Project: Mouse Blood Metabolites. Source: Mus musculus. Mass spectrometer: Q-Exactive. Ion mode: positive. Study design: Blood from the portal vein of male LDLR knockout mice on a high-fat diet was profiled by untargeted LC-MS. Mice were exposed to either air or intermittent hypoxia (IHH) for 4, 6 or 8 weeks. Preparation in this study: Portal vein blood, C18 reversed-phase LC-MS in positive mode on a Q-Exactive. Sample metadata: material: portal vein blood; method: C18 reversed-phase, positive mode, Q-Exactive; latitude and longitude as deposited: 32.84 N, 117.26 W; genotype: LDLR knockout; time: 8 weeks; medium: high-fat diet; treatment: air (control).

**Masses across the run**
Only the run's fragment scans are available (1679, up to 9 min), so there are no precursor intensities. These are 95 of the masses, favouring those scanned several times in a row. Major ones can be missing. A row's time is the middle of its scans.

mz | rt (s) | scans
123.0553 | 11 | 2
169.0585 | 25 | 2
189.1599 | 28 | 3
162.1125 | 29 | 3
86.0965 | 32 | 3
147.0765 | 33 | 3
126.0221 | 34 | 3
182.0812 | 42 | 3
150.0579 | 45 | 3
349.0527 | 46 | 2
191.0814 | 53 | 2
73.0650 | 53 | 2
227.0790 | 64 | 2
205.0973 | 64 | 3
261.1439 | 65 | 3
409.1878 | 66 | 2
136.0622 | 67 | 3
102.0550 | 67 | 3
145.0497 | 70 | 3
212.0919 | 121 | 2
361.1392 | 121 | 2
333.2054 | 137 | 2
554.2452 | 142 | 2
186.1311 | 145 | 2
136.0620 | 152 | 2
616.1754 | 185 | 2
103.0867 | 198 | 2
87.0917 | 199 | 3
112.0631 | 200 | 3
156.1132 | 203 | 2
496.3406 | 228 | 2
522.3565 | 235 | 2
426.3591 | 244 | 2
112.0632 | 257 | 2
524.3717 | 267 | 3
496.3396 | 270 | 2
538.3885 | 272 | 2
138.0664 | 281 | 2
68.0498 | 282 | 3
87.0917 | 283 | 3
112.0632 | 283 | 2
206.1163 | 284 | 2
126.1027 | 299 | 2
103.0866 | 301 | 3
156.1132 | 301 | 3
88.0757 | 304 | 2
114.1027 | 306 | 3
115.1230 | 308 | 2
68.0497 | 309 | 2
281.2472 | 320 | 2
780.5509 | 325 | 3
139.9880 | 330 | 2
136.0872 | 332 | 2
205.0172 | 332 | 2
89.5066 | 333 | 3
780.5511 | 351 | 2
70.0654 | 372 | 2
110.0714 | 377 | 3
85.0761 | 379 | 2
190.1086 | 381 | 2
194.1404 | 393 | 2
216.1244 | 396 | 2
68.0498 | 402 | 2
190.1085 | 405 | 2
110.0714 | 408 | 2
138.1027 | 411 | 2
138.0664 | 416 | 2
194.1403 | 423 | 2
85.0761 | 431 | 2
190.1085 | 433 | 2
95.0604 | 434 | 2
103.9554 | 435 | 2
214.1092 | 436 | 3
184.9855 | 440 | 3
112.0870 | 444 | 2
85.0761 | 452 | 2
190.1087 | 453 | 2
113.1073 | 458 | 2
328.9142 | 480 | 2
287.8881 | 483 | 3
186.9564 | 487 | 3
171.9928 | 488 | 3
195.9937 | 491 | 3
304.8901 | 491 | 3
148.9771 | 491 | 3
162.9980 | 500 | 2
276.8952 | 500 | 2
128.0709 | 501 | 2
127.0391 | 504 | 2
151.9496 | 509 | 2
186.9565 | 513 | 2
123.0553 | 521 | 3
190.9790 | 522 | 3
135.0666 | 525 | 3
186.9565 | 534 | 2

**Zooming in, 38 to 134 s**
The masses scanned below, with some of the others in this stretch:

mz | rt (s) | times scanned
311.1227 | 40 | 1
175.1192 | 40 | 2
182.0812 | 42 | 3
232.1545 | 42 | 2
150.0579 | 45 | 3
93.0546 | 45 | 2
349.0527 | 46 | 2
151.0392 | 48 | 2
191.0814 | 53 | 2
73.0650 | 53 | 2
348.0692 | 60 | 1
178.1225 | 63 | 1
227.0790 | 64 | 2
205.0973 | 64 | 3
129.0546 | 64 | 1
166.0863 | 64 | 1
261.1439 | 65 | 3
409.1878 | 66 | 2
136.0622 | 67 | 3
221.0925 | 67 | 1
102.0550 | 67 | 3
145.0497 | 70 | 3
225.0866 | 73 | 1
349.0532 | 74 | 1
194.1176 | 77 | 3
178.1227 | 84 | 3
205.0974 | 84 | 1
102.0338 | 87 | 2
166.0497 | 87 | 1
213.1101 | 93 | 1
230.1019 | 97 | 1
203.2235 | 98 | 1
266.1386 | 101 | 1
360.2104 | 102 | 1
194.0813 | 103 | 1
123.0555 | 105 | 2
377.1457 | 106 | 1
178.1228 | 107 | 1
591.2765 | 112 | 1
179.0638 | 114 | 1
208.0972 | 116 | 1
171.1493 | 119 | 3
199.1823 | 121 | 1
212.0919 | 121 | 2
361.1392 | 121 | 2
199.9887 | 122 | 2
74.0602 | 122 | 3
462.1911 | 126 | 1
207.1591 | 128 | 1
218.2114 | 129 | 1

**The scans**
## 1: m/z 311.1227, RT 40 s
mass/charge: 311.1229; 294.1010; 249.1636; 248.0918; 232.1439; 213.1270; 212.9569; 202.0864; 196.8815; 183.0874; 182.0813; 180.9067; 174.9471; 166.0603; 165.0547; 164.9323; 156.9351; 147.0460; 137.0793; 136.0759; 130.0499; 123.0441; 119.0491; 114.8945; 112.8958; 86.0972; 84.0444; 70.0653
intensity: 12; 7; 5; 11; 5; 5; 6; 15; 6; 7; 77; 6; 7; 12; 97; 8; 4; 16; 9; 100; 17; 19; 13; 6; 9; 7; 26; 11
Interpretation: [M+H]+ of C14H18N2O6. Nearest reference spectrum Glutamyltyrosine, NC(CCC(O)=NC(Cc1ccc(O)cc1)C(=O)O)C(=O)O; the fit is partial, so an isomer is as likely.
Annotated peaks: 84.0444: C4H6NO+; 119.0491: C8H7O+; 123.0441: C7H7O2+; 130.0499: C5H8NO3+; 136.0759: C8H10NO+; 165.0547: C9H9O3+; 182.0813: C9H12NO3+; 202.0864: C12H12NO2+; 248.0918: C13H14NO4+ loss of CH5NO2; 311.1229: C14H19N2O6+ precursor

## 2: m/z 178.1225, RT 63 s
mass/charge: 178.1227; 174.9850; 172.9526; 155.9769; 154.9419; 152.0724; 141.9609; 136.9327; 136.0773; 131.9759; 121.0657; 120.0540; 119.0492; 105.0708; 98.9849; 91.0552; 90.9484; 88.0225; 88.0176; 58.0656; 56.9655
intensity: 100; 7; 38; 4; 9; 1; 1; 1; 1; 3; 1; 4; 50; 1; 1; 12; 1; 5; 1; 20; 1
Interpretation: The ion is C11H16NO+.
Possible structures for C11H16NO [M]+ (probability): (2-formylphenyl)methyl-trimethylazanium, C[N+](C)(C)Cc1ccccc1C=O 0.28; (3-formylphenyl)methyl-trimethylazanium, C[N+](C)(C)Cc1cccc(C=O)c1 0.22; trimethyl(phenacyl)azanium, C[N+](C)(C)CC(=O)c1ccccc1 0.10; none of these 0.40
Annotated peaks: 58.0656: C3H8N+; 91.0552: C7H7+ loss of C4H9NO; 119.0492: C8H7O+ loss of C3H9N; 178.1227: C11H16NO+ precursor

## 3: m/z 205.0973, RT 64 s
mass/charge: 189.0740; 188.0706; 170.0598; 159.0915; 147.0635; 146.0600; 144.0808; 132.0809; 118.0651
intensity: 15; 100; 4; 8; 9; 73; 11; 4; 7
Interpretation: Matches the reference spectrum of Tryptophan. Formula C11H12N2O2, ion [M+H]+, structure NC(Cc1c[nH]c2ccccc12)C(=O)O. Ambiguous: O=C(O)CNCc1c[nH]c2ccccc12 fits too.
Annotated peaks: 118.0651: C8H8N+ loss of C3H5NO2; 132.0809: C9H10N+ loss of C2H3NO2; 144.0808: C10H10N+ loss of CH3NO2; 146.0600: C9H8NO+ loss of C2H5NO; 159.0915: C10H11N2+ loss of CH2O2; 170.0598: C11H8NO+ loss of H2O + NH3; 188.0706: C11H10NO2+ loss of NH3

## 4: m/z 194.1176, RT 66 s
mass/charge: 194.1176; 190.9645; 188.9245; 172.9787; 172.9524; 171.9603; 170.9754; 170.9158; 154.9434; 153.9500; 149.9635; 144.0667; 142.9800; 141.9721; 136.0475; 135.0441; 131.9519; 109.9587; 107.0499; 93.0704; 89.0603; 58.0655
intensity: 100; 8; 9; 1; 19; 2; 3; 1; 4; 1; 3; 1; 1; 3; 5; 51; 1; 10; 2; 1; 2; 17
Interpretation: The ion is C11H16NO2+.
Annotated peaks: 58.0655: C3H8N+; 107.0499: C7H7O+ loss of C4H9NO; 135.0441: C8H7O2+ loss of C3H9N; 194.1176: C11H16NO2+ precursor

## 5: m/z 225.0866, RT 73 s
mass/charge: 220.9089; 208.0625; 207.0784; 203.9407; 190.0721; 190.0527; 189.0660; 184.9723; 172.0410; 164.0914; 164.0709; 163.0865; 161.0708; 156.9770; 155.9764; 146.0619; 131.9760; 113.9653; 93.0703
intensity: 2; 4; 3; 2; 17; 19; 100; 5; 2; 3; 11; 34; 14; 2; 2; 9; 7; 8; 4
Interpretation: Likely formula C10H12N2O4 ([M+H]+, ion C10H13N2O4+).
Annotated peaks: 93.0703: C7H9+; 161.0708: C9H9N2O+ loss of CH2O2 + H2O; 163.0865: C9H11N2O+ loss of CH2O3; 164.0709: C9H10NO2+ loss of CH3NO2; 189.0660: C10H9N2O2+ loss of 2 H2O

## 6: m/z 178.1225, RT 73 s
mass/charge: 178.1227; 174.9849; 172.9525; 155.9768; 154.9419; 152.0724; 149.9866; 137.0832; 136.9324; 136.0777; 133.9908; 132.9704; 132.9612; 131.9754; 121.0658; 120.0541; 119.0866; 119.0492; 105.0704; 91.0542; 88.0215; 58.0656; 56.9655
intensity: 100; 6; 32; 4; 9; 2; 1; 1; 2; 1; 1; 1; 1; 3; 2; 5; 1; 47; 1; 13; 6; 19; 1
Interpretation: The ion is C11H16NO+.
Possible structures for C11H16NO [M]+ (probability): (2-formylphenyl)methyl-trimethylazanium, C[N+](C)(C)Cc1ccccc1C=O 0.28; (3-formylphenyl)methyl-trimethylazanium, C[N+](C)(C)Cc1cccc(C=O)c1 0.22; trimethyl(phenacyl)azanium, C[N+](C)(C)CC(=O)c1ccccc1 0.10; none of these 0.40
Annotated peaks: 58.0656: C3H8N+; 91.0542: C7H7+ loss of C4H9NO; 119.0492: C8H7O+ loss of C3H9N; 178.1227: C11H16NO+ precursor

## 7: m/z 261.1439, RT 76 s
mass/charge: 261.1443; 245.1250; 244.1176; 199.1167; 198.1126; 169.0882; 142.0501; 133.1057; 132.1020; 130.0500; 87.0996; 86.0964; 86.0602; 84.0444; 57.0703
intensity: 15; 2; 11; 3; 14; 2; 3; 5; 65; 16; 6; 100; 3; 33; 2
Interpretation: Putatively gamma-Glutamylleucine (C11H20N2O5, [M+H]+): CC(C)CC(N=C(O)CCC(N)C(=O)O)C(=O)O Regioisomers cannot be ruled out by MS2.
Annotated peaks: 84.0444: C4H6NO+; 86.0602: C4H8NO+; 86.0964: C5H12N+; 130.0500: C5H8NO3+; 132.1020: C6H14NO2+; 142.0501: C6H8NO3+; 198.1126: C10H16NO3+ loss of CH5NO2; 244.1176: C11H18NO5+ loss of NH3; 261.1443: C11H21N2O5+ precursor

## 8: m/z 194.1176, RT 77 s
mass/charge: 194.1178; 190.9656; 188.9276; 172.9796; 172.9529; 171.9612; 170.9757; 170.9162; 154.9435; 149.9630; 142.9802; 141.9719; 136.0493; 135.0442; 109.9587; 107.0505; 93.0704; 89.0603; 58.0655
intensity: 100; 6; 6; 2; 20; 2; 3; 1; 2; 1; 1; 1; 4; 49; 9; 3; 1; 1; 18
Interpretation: The ion is C11H16NO2+.
Annotated peaks: 58.0655: C3H8N+; 135.0442: C8H7O2+ loss of C3H9N; 194.1178: C11H16NO2+ precursor

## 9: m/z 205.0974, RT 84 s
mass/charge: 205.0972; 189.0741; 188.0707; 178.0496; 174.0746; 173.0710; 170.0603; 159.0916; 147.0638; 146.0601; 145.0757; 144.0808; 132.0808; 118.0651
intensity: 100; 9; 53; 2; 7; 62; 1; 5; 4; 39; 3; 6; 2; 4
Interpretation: Likely formula C11H12N2O2 ([M+H]+, ion C11H13N2O2+).
Annotated peaks: 118.0651: C8H8N+ loss of C3H5NO2; 144.0808: C10H10N+ loss of CH3NO2; 145.0757: C9H9N2+ loss of C2H4O2; 146.0601: C9H8NO+ loss of C2H5NO; 159.0916: C10H11N2+ loss of CH2O2; 173.0710: C10H9N2O+ loss of CH4O; 188.0707: C11H10NO2+ loss of NH3; 205.0972: C11H13N2O2+ precursor

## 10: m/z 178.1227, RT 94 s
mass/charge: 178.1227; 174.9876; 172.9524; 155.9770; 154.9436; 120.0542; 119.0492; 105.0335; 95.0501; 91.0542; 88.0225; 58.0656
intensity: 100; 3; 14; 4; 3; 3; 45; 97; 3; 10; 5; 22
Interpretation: The ion is C11H16NO+.
Annotated peaks: 58.0656: C3H8N+; 91.0542: C7H7+ loss of C4H9NO; 105.0335: C7H5O+ loss of C4H11N; 119.0492: C8H7O+ loss of C3H9N; 178.1227: C11H16NO+ precursor

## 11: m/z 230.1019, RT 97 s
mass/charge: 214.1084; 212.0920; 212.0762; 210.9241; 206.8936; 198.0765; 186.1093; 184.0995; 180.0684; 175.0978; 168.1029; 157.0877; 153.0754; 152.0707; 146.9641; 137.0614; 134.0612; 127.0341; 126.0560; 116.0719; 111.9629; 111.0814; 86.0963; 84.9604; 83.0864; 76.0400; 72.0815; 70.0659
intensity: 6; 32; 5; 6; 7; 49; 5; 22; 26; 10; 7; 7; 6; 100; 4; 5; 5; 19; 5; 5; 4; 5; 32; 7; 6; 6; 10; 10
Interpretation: Likely formula C10H15NO5 ([M+H]+, ion C10H16NO5+).
Annotated peaks: 70.0659: C4H8N+; 72.0815: C4H10N+; 76.0400: C2H6NO2+; 83.0864: C6H11+; 86.0963: C5H12N+; 111.0814: C7H11O+; 126.0560: C6H8NO2+; 152.0707: C8H10NO2+ loss of C2H6O3; 168.1029: C9H14NO2+ loss of CH2O3; 198.0765: C9H12NO4+ loss of CH4O; 212.0920: C10H14NO4+ loss of H2O

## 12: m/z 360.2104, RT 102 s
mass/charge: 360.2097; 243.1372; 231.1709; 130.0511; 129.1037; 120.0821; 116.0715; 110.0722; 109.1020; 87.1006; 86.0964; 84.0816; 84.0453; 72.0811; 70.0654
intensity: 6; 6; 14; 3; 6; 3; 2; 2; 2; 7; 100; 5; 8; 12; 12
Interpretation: Tentatively Glu-Val-Ile, CCC(C)C(NC(=O)C(NC(=O)C(N)CCC(=O)O)C(C)C)C(=O)O or a related isomer (C16H29N3O6, [M+H]+).
Annotated peaks: 70.0654: C4H8N+; 72.0811: C4H10N+; 84.0453: C4H6NO+; 84.0816: C5H10N+; 86.0964: C5H12N+; 231.1709: C11H23N2O3+; 360.2097: C16H30N3O6+ precursor

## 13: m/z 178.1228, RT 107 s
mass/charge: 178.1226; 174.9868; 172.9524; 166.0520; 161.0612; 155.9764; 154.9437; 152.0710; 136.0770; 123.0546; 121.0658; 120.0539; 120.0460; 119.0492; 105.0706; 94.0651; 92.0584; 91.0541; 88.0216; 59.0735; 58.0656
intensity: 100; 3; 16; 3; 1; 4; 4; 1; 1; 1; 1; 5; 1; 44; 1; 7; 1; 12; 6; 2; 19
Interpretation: The ion is C11H16NO+.
Possible structures for C11H16NO [M]+ (probability): (2-formylphenyl)methyl-trimethylazanium, C[N+](C)(C)Cc1ccccc1C=O 0.28; (3-formylphenyl)methyl-trimethylazanium, C[N+](C)(C)Cc1cccc(C=O)c1 0.22; trimethyl(phenacyl)azanium, C[N+](C)(C)CC(=O)c1ccccc1 0.10; none of these 0.40
Annotated peaks: 58.0656: C3H8N+; 91.0541: C7H7+ loss of C4H9NO; 94.0651: C6H8N+ loss of C5H8O; 119.0492: C8H7O+ loss of C3H9N; 178.1226: C11H16NO+ precursor

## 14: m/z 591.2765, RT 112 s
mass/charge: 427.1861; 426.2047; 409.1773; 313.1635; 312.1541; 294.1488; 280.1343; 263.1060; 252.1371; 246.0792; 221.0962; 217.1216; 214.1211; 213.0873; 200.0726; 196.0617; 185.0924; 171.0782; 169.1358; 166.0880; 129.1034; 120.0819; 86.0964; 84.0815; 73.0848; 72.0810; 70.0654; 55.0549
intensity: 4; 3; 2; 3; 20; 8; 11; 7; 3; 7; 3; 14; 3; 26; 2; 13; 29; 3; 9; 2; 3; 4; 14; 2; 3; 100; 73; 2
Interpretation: Likely formula C27H38N6O9 ([M+H]+, ion C27H39N6O9+).
Possible structures for C27H38N6O9 [M+H]+ (probability): CC(C)C(NC(=O)C1CCCN1C(=O)C(N)CC(=O)O)C(=O)NC(CC(N)=O)C(=O)NC(Cc1ccccc1)C(=O)O (in silico) 0.21; none of these 0.79
Annotated peaks: 70.0654: C4H8N+; 72.0810: C4H10N+; 86.0964: C5H12N+; 185.0924: C8H13N2O3+; 217.1216: C14H17O2+; 263.1060: C18H15O2+; 280.1343: C18H18NO2+; 294.1488: C19H20NO2+

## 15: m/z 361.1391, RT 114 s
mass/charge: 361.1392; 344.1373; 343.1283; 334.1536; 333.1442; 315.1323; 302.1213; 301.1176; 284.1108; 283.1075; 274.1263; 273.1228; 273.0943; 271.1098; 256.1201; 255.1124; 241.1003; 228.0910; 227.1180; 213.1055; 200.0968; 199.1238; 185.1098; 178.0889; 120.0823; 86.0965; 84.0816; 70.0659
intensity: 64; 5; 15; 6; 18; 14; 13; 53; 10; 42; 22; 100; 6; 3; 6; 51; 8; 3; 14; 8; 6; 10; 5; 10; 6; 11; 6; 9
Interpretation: Likely formula C18H20N2O6 ([M+H]+, ion C18H21N2O6+).
Possible structures for C18H20N2O6 [M+H]+ (probability): CC1=C(CCC(=O)O)C(=Cc2[nH]c(C=O)c(C)c2CCC(=O)O)NC1=O (in silico) 0.09; Cc1c(-c2[nH]c(C=O)c(CCC(=O)O)c2C)[nH]c(C=O)c1CCC(=O)O (in silico) 0.03; Cc1c(C=O)[nH]c(-c2[nH]c(C=O)c(C)c2CCC(=O)O)c1CCC(=O)O (in silico) 0.03; none of these 0.85
Annotated peaks: 70.0659: C4H8N+; 84.0816: C5H10N+; 86.0965: C5H12N+; 199.1238: C13H15N2+; 227.1180: C14H15N2O+; 255.1124: C15H15N2O2+; 273.1228: C15H17N2O3+ loss of C3H4O3; 283.1075: C16H15N2O3+ loss of C2H6O3; 301.1176: C16H17N2O4+ loss of C2H4O2; 315.1323: C17H19N2O4+ loss of CH2O2; 333.1442: C17H21N2O5+ loss of CO; 343.1283: C18H19N2O5+ loss of H2O; 361.1392: C18H21N2O6+ precursor

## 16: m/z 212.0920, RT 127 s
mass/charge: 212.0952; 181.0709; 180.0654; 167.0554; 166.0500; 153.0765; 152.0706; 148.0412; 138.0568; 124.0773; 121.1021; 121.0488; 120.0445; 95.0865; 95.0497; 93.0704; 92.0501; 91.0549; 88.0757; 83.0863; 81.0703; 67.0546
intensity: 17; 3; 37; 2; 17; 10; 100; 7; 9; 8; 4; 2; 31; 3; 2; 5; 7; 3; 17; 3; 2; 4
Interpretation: Likely formula C10H13NO4 ([M+H]+, ion C10H14NO4+). This scan alone may not settle the call.
Annotated peaks: 67.0546: C5H7+; 88.0757: C4H10NO+; 92.0501: C6H6N+; 93.0704: C7H9+; 120.0445: C7H6NO+ loss of C3H8O3; 152.0706: C8H10NO2+ loss of C2H4O2; 166.0500: C8H8NO3+ loss of C2H6O; 180.0654: C9H10NO3+ loss of CH4O

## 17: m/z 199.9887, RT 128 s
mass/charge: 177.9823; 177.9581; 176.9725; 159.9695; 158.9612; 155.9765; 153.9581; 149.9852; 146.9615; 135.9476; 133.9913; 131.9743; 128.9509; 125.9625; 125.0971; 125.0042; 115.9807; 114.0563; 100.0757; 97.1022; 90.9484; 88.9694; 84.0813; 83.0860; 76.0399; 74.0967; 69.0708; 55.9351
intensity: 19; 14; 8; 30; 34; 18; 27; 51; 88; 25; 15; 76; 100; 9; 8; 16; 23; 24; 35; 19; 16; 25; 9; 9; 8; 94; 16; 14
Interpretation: Likely inorganic or metal-containing ion.

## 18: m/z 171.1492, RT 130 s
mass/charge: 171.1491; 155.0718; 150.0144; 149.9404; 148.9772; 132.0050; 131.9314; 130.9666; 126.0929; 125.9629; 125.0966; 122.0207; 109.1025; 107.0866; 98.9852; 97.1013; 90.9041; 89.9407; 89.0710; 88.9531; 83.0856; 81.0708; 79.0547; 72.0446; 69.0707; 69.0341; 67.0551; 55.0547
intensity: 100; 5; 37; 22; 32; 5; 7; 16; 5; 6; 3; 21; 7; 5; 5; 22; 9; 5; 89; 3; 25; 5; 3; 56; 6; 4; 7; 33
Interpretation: Tentatively 3-Cyclohexyl-1,1-dimethylurea, CN(C)C(=O)NC1CCCCC1 (C9H18N2O, [M+H]+).
Possible structures for C9H18N2O [M+H]+ (probability): 3-Cyclohexyl-1,1-dimethylurea, CN(C)C(=O)NC1CCCCC1 0.60; none of these 0.40
Annotated peaks: 55.0547: C4H7+; 67.0551: C5H7+; 69.0341: C4H5O+; 69.0707: C5H9+; 72.0446: C3H6NO+ loss of C6H13N; 81.0708: C6H9+ loss of C3H10N2O; 83.0856: C6H11+ loss of C3H8N2O; 89.0710: C3H9N2O+ loss of C6H10; 97.1013: C7H13+ loss of C2H6N2O; 107.0866: C8H11+; 171.1491: C9H19N2O+ precursor

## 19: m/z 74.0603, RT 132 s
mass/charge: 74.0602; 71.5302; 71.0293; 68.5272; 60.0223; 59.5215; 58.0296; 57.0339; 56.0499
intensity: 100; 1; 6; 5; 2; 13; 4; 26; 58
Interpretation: Likely formula C3H7NO ([M+H]+, ion C3H8NO+).
Possible structures for C3H7NO [M+H]+ (probability): Aminoacetone, CC(=O)CN 0.39; Propanamide, CCC(N)=O 0.04; 3-Aminopropanal, NCCC=O 0.03; none of these 0.54
Annotated peaks: 56.0499: C3H6N+ loss of H2O; 57.0339: C3H5O+ loss of NH3; 58.0296: C2H4NO+ loss of CH4; 74.0602: C3H8NO+ precursor

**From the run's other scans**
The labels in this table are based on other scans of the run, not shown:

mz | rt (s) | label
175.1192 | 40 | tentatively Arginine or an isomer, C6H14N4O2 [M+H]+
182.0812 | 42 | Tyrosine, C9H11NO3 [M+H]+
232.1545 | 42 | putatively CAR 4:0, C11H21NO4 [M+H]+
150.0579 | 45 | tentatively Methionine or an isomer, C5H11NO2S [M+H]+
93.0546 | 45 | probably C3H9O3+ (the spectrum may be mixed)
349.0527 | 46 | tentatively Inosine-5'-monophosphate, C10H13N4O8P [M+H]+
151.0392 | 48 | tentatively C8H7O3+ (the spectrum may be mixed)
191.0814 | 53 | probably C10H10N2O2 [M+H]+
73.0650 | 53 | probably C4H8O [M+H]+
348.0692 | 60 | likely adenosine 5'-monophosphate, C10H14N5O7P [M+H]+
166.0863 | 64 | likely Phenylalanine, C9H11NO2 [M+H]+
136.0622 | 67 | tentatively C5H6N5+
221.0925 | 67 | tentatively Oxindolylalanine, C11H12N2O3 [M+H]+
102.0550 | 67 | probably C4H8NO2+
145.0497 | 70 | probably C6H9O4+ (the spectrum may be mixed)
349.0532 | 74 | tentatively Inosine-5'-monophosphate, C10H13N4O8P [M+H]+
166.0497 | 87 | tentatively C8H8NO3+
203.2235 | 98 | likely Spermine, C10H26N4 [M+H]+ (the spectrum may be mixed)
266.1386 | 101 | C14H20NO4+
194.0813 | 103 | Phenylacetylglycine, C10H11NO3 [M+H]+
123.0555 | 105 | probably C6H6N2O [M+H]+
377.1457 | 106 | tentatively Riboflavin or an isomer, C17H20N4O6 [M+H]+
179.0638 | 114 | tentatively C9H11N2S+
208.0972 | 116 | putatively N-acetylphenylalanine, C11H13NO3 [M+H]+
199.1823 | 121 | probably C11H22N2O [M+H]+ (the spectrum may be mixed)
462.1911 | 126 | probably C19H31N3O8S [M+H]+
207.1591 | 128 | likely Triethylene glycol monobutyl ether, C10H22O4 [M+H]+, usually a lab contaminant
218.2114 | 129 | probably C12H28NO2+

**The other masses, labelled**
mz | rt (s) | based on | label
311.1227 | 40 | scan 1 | tentatively Glutamyltyrosine or an isomer, C14H18N2O6 [M+H]+
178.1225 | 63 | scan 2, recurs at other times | C11H16NO+ (perhaps background, or a peak's tail)
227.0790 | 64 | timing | probably [M+Na]+ of the molecule that gives 205.0973 (putatively Tryptophan or an isomer)
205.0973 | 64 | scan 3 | putatively Tryptophan or an isomer, C11H12N2O2 [M+H]+
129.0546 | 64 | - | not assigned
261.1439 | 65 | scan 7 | putatively gamma-Glutamylleucine or an isomer, C11H20N2O5 [M+H]+
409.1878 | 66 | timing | probably [2M+H]+ of the molecule that gives 205.0973 (putatively Tryptophan or an isomer)
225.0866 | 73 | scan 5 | probably C10H12N2O4 [M+H]+
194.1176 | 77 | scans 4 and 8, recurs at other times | C11H16NO2+ (perhaps background, or a peak's tail)
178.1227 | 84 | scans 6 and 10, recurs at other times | C11H16NO+ (perhaps background, or a peak's tail)
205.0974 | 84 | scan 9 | probably C11H12N2O2 [M+H]+
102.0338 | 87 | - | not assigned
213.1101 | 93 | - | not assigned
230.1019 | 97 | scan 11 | probably C10H15NO5 [M+H]+
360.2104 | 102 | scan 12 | tentatively Glu-Val-Ile or an isomer, C16H29N3O6 [M+H]+
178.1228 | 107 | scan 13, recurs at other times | C11H16NO+ (perhaps background, or a peak's tail)
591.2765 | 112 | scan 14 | probably C27H38N6O9 [M+H]+
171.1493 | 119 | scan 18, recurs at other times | tentatively 3-Cyclohexyl-1,1-dimethylurea, C9H18N2O [M+H]+ (perhaps background, or a peak's tail)
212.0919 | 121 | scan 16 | probably C10H13NO4 [M+H]+
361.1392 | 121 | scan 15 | probably C18H20N2O6 [M+H]+
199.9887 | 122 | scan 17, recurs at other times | probably an inorganic or metal-containing ion (perhaps background, or a peak's tail)
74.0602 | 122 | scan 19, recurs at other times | probably C3H7NO [M+H]+ (perhaps background, or a peak's tail)

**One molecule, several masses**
- At 64 s, 3 masses probably come from one molecule, putatively Tryptophan or an isomer (C11H12N2O2): 205.0973 [M+H]+, 227.0790 [M+Na]+ and 409.1878 [2M+H]+.